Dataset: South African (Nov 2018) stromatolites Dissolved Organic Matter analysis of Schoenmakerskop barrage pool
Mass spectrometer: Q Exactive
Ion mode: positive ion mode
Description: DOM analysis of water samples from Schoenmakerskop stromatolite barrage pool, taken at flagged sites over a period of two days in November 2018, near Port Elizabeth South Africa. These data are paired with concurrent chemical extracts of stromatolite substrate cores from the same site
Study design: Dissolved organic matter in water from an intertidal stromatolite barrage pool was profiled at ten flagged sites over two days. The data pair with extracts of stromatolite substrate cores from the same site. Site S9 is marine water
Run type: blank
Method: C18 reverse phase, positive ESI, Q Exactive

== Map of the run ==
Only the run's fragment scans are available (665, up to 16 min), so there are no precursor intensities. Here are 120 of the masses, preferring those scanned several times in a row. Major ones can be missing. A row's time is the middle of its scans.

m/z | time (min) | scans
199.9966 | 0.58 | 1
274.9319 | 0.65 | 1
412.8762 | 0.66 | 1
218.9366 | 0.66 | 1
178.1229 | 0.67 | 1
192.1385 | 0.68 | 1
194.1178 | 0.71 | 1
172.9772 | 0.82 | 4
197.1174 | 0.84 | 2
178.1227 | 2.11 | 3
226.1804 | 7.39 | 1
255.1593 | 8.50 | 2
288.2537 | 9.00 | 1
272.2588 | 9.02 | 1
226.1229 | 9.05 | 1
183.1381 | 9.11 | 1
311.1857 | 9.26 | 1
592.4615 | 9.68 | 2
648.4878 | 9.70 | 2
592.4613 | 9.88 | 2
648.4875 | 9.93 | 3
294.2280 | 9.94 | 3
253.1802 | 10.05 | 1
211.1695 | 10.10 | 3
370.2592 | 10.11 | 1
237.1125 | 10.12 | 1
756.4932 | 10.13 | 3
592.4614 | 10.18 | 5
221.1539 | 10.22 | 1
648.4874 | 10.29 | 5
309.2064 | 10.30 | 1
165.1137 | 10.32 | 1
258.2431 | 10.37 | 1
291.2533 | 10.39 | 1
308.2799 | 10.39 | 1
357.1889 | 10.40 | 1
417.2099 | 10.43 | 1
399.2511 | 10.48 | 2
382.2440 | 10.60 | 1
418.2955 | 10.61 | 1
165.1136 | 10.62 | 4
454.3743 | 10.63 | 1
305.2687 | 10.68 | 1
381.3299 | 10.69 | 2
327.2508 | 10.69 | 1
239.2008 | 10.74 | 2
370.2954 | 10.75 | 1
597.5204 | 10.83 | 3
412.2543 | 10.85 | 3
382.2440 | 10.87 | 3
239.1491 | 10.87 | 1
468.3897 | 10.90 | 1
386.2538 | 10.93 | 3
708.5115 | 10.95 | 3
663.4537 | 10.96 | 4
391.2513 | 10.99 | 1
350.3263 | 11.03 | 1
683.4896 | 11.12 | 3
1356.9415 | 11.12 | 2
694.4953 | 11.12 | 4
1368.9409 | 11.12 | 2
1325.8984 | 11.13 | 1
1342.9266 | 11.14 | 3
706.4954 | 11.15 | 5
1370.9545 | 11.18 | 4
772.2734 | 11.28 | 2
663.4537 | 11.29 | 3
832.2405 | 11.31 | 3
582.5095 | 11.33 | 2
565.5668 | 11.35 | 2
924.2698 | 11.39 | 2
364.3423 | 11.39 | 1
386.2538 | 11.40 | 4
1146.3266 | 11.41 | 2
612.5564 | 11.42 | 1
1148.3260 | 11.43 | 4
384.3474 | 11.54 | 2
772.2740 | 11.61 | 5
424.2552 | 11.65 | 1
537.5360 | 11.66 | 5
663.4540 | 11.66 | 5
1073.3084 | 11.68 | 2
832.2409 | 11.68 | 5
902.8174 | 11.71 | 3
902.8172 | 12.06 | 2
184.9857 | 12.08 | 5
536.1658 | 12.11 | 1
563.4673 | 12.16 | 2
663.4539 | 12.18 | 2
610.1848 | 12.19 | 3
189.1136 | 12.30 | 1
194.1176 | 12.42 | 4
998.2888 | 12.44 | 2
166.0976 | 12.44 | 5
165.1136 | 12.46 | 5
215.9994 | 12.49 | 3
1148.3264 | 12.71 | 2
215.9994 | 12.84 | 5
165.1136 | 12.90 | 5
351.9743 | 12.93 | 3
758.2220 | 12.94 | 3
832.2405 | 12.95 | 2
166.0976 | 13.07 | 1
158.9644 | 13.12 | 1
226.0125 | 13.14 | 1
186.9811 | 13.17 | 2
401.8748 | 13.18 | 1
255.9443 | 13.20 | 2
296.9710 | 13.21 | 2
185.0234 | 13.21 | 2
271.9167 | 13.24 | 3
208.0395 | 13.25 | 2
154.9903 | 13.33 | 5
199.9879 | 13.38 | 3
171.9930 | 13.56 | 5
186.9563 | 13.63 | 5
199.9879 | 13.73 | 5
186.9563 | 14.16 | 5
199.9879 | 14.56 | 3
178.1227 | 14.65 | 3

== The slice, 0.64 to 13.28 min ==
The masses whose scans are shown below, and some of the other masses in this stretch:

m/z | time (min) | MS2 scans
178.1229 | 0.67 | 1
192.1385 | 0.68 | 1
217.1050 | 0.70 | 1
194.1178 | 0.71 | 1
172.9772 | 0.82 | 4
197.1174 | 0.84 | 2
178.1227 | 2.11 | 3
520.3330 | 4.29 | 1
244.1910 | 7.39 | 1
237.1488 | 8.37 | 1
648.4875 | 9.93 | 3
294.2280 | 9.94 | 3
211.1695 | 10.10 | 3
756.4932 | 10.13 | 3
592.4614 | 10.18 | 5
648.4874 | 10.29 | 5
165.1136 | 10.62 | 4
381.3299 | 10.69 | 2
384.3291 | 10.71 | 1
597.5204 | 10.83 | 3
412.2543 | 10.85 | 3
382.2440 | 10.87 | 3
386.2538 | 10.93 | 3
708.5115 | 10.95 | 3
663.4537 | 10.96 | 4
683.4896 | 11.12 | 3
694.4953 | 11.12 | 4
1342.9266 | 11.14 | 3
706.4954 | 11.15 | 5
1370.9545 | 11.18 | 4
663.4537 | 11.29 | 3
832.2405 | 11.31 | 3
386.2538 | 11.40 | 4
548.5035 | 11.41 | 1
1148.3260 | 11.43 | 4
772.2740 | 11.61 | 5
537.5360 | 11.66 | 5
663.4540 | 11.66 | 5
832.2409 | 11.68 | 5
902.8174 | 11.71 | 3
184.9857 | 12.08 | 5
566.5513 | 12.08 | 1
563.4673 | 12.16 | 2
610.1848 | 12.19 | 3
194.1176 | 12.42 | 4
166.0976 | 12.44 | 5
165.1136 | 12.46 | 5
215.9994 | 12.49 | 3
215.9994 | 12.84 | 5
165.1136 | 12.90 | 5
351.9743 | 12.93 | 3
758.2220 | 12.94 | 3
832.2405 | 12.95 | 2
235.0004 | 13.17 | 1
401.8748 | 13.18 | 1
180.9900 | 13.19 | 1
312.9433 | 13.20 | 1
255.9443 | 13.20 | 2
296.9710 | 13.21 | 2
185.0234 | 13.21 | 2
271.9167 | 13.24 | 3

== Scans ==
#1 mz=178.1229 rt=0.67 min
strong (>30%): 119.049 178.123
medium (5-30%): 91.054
The ion is C11H16NO+. Confidence 1.00.
Ranked candidates for C11H16NO [M]+: trimethyl(phenacyl)azanium, C[N+](C)(C)CC(=O)c1ccccc1 (15%); (2-formylphenyl)methyl-trimethylazanium, C[N+](C)(C)Cc1ccccc1C=O (5%); other (80%)
Peak formulas, by exact mass: 91.054 C7H7+ (loss of C4H9NO); 119.049 C8H7O+ (loss of C3H9N); 178.123 C11H16NO+ precursor

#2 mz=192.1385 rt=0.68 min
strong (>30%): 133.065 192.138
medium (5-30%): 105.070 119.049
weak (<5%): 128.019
The ion is C12H18NO+. Confidence 1.00. Likely class: Benzene and substituted derivatives.
Peak formulas, by exact mass: 105.070 C8H9+ (loss of C4H9NO); 119.049 C8H7O+ (loss of C4H11N); 133.065 C9H9O+ (loss of C3H9N); 192.138 C12H18NO+ precursor

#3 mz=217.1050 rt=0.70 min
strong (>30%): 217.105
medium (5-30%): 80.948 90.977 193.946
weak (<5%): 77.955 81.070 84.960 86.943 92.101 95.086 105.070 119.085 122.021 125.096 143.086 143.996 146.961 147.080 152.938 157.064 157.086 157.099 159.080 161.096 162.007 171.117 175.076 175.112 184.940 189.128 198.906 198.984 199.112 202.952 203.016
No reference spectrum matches. Formula: undetermined.

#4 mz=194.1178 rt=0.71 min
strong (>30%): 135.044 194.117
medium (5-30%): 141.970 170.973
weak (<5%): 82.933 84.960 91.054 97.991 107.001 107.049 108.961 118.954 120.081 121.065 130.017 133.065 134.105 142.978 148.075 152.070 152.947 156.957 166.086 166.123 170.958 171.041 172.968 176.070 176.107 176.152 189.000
The ion is C11H16NO2+. Confidence 0.99.
Peak formulas, by exact mass: 91.054 C7H7+ (loss of C4H9NO2); 120.081 C8H10N+ (loss of C3H6O2); 135.044 C8H7O2+ (loss of C3H9N); 148.075 C9H10NO+ (loss of C2H6O); 152.070 C8H10NO2+ (loss of C3H6); 166.086 C9H12NO2+ (loss of C2H4); 166.123 C10H16NO+ (loss of CO); 176.107 C11H14NO+ (loss of H2O); 194.117 C11H16NO2+ precursor

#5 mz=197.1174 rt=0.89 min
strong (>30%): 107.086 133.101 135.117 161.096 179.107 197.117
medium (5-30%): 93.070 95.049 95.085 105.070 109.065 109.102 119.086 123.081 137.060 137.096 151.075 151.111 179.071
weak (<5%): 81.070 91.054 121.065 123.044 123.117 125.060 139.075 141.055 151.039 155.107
Neutral formula C11H16O3 ([M+H]+); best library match Loliolide, SMILES CC1(C)CC(O)CC2(C)OC(=O)C=C12. Belongs to Organoheterocyclic compounds > Benzofurans.
Peak formulas, by exact mass: 81.070 C6H9+ (loss of C5H8O3); 91.054 C7H7+ (loss of C4H10O3); 93.070 C7H9+ (loss of C4H8O3); 95.049 C6H7O+ (loss of C5H10O2); 95.085 C7H11+ (loss of C4H6O3); 105.070 C8H9+ (loss of C3H8O3); 107.086 C8H11+ (loss of C3H6O3); 109.065 C7H9O+ (loss of C4H8O2); 109.102 C8H13+ (loss of C3H4O3); 119.086 C9H11+ (loss of C2H6O3); 121.065 C8H9O+ (loss of C3H8O2); 123.044 C7H7O2+ (loss of C4H10O); 123.081 C8H11O+ (loss of C3H6O2); 123.117 C9H15+ (loss of C2H2O3); 133.101 C10H13+ (loss of CH2O2 + H2O); 135.117 C10H15+ (loss of CH2O3); 137.060 C8H9O2+ (loss of C3H8O); 137.096 C9H13O+ (loss of C2H4O2); 151.075 C9H11O2+ (loss of C2H6O); 151.111 C10H15O+ (loss of CH2O2); 161.096 C11H13O+ (loss of 2 H2O); 179.107 C11H15O2+ (loss of H2O); 197.117 C11H17O3+ precursor

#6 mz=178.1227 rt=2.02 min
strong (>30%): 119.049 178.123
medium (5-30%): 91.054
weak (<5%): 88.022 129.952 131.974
The ion is C11H16NO+. Confidence 1.00.
Ranked candidates for C11H16NO [M]+: trimethyl(phenacyl)azanium, C[N+](C)(C)CC(=O)c1ccccc1 (31%); other (69%)
Peak formulas, by exact mass: 91.054 C7H7+ (loss of C4H9NO); 119.049 C8H7O+ (loss of C3H9N); 178.123 C11H16NO+ precursor

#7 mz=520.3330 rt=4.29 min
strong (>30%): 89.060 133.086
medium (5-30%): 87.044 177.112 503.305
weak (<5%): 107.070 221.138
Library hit: undecaethylene glycol; C22H46O12; [M+NH4]+; O(CCOCCO)CCOCCOCCOCCOCCOCCOCCOCCOCCO. No standard was run, so an isomer is possible.
Peak formulas, by exact mass: 87.044 C4H7O2+; 89.060 C4H9O2+ (piece *CCOCCO); 133.086 C6H13O3+ (piece *CCOCCOCCO); 177.112 C8H17O4+ (piece *CCOCCOCCOCCO); 221.138 C10H21O5+ (piece *CCOCCOCCOCCOCCO); 503.305 C22H47O12+ (loss of NH3)

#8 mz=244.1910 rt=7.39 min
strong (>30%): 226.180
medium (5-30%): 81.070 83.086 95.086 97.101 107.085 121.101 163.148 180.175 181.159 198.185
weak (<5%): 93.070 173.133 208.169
Likely formula C13H25NO3 ([M+H]+, ion C13H26NO3+). Confidence 0.99. Likely class: Fatty Acyls.
Ranked candidates for C13H25NO3 [M+H]+: 13-amino-13-oxotridecanoic acid, NC(=O)CCCCCCCCCCCC(=O)O (in silico) (21%); other (79%)
Peak formulas, by exact mass: 81.070 C6H9+ (loss of C7H17NO3); 83.086 C6H11+ (loss of C7H15NO3); 95.086 C7H11+ (loss of C6H15NO3); 97.101 C7H13+ (loss of C6H13NO3); 107.085 C8H11+; 121.101 C9H13+; 163.148 C12H19+; 173.133 C13H17+; 180.175 C12H22N+ (loss of CH2O2 + H2O); 181.159 C12H21O+ (loss of CH5NO2); 198.185 C12H24NO+ (loss of CH2O2); 208.169 C13H22NO+ (loss of 2 H2O); 226.180 C13H24NO2+ (loss of H2O)

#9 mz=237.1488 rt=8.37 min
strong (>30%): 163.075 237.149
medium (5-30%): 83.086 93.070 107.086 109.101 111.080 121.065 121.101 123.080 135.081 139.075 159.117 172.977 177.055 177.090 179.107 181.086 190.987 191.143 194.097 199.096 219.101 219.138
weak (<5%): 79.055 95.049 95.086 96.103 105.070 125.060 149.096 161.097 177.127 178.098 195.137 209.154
The ion is C14H21O3+. Confidence 1.00.
Peak formulas, by exact mass: 83.086 C6H11+ (loss of C8H10O3); 93.070 C7H9+ (loss of C7H12O3); 95.049 C6H7O+ (loss of C8H14O2); 95.086 C7H11+ (loss of C7H10O3); 105.070 C8H9+ (loss of C6H12O3); 107.086 C8H11+ (loss of C6H10O3); 109.101 C8H13+ (loss of C6H8O3); 111.080 C7H11O+ (loss of C7H10O2); 121.065 C8H9O+ (loss of C6H12O2); 121.101 C9H13+ (loss of C5H8O3); 123.080 C8H11O+ (loss of C6H10O2); 125.060 C7H9O2+ (loss of C7H12O); 135.081 C9H11O+ (loss of C5H10O2); 139.075 C8H11O2+ (loss of C6H10O); 149.096 C10H13O+ (loss of C4H8O2); 159.117 C12H15+ (loss of C2H6O3); 161.097 C11H13O+ (loss of C3H8O2); 163.075 C10H11O2+ (loss of C4H10O); 177.090 C11H13O2+ (loss of C3H8O); 177.127 C12H17O+ (loss of C2H4O2); 179.107 C11H15O2+ (loss of C3H6O); 181.086 C10H13O3+ (loss of C4H8); 191.143 C13H19O+ (loss of CH2O2); 195.137 C12H19O2+ (loss of C2H2O); 209.154 C13H21O2+ (loss of CO); 219.138 C14H19O2+ (loss of H2O); 237.149 C14H21O3+ precursor

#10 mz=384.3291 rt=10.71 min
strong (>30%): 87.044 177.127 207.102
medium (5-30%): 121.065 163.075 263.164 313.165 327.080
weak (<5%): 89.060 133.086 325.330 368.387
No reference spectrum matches. Formula: undetermined.

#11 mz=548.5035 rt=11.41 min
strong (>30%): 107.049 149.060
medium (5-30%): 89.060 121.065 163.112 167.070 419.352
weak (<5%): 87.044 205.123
Likely Irganox 1076, CCCCCCCCCCCCCCCCCCOC(=O)CCc1cc(C(C)(C)C)c(O)c(C(C)(C)C)c1 or a close isomer (C35H62O3, [M+NH4]+). Confidence 0.82.
Peak formulas, by exact mass: 107.049 C7H7O+; 121.065 C8H9O+; 149.060 C9H9O2+; 163.112 C11H15O+; 167.070 C9H11O3+; 419.352 C27H47O3+ (loss of C8H19N)

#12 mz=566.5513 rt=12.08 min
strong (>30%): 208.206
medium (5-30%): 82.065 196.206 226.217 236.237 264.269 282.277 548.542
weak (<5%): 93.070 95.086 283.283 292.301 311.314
A weak lead: Cer 36:1;O2, C36H71NO3, [M+H]+. Confidence 0.61.
Peak formulas, by exact mass: 82.065 C5H8N+; 196.206 C13H26N+; 208.206 C14H26N+; 226.217 C14H28NO+; 236.237 C16H30N+; 264.269 C18H34N+

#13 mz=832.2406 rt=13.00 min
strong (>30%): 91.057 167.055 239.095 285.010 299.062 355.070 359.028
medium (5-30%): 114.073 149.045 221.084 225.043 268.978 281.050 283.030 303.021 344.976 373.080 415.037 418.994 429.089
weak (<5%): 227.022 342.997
Reads as siloxane background ion. Confidence 0.95.

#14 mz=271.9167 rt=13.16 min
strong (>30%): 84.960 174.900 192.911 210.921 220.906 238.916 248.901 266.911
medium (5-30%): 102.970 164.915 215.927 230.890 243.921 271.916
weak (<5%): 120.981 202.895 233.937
Reads as inorganic or metal-containing ion. Confidence 0.80.

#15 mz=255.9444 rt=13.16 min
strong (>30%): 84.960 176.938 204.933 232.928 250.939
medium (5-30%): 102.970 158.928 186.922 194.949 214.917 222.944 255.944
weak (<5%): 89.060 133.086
Reads as inorganic or metal-containing ion. Confidence 0.80.

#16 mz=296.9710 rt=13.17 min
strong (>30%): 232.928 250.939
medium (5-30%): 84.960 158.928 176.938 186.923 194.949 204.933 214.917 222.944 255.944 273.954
Reads as inorganic or metal-containing ion. Confidence 0.80.

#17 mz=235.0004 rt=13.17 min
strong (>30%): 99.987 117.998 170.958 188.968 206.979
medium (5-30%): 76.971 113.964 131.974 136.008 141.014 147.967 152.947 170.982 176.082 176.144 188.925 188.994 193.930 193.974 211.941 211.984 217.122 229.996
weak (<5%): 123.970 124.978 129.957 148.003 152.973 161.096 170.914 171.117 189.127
Reads as inorganic or metal-containing ion. A better scan would help confirm this. Confidence 0.78.

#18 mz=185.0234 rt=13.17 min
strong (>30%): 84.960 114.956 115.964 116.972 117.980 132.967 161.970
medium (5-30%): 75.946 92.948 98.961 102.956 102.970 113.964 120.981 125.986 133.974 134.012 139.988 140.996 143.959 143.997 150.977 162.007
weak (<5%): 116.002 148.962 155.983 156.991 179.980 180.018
Reads as inorganic or metal-containing ion. Confidence 0.80.

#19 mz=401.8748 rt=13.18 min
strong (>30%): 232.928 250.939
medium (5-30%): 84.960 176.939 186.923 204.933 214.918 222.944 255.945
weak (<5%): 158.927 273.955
Reads as inorganic or metal-containing ion. Confidence 0.80.

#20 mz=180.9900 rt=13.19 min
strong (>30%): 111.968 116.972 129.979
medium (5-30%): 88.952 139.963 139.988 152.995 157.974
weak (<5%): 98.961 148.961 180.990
Reads as inorganic or metal-containing ion. Confidence 0.80.

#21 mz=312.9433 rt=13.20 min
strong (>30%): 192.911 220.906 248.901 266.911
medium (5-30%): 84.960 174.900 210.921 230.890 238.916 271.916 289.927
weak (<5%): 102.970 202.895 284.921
Reads as inorganic or metal-containing ion. Confidence 0.80.

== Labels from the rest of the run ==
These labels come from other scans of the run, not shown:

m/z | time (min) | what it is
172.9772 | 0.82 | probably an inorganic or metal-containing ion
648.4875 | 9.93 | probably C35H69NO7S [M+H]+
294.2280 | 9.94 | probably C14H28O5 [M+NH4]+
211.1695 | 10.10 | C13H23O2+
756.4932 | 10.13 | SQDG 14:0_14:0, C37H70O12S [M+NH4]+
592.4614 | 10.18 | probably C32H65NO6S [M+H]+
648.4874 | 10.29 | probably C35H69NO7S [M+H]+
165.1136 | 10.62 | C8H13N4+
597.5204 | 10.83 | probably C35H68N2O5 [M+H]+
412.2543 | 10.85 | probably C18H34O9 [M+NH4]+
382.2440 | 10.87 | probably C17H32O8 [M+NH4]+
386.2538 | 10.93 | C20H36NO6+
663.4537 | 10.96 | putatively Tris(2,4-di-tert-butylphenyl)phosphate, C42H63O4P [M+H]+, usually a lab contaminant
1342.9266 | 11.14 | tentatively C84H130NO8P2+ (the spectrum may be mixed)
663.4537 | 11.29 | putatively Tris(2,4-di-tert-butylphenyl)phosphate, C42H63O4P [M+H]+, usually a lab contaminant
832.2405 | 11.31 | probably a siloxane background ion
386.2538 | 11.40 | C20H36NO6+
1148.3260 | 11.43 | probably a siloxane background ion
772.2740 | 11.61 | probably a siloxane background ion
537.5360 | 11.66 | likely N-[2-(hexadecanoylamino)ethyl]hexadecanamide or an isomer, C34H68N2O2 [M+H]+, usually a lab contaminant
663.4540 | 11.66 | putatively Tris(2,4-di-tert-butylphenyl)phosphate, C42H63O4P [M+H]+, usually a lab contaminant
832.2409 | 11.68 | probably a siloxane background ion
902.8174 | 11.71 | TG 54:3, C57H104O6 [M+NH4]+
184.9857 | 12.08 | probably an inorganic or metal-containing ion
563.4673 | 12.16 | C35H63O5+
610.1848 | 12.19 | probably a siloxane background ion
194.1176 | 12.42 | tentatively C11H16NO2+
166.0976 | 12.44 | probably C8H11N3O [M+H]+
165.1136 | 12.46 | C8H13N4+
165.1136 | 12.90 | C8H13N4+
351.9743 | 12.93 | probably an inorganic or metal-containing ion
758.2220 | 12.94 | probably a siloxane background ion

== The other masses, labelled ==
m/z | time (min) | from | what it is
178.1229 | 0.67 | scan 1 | C11H16NO+
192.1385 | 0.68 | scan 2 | C12H18NO+
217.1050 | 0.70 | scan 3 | no label
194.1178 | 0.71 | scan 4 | C11H16NO2+
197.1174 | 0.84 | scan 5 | putatively Loliolide, C11H16O3 [M+H]+
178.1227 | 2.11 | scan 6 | C11H16NO+
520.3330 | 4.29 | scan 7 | putatively undecaethylene glycol, C22H46O12 [M+NH4]+, usually a lab contaminant
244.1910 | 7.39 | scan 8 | probably C13H25NO3 [M+H]+
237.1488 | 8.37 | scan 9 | C14H21O3+
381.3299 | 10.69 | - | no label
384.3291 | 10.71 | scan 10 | no label
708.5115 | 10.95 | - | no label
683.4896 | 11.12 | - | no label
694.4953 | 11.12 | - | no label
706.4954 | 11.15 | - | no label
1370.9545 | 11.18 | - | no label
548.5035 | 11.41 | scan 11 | likely Irganox 1076 or an isomer, C35H62O3 [M+NH4]+, usually a lab contaminant
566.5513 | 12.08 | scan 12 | tentatively Cer 36:1;O2, C36H71NO3 [M+H]+
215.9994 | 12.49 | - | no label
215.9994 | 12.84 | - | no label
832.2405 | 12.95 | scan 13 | probably a siloxane background ion
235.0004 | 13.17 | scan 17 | probably an inorganic or metal-containing ion
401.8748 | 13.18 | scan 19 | probably an inorganic or metal-containing ion
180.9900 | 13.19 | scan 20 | probably an inorganic or metal-containing ion
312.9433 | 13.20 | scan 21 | probably an inorganic or metal-containing ion
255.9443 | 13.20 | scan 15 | probably an inorganic or metal-containing ion
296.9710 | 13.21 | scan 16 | probably an inorganic or metal-containing ion
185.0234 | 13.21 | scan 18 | probably an inorganic or metal-containing ion
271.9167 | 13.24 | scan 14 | probably an inorganic or metal-containing ion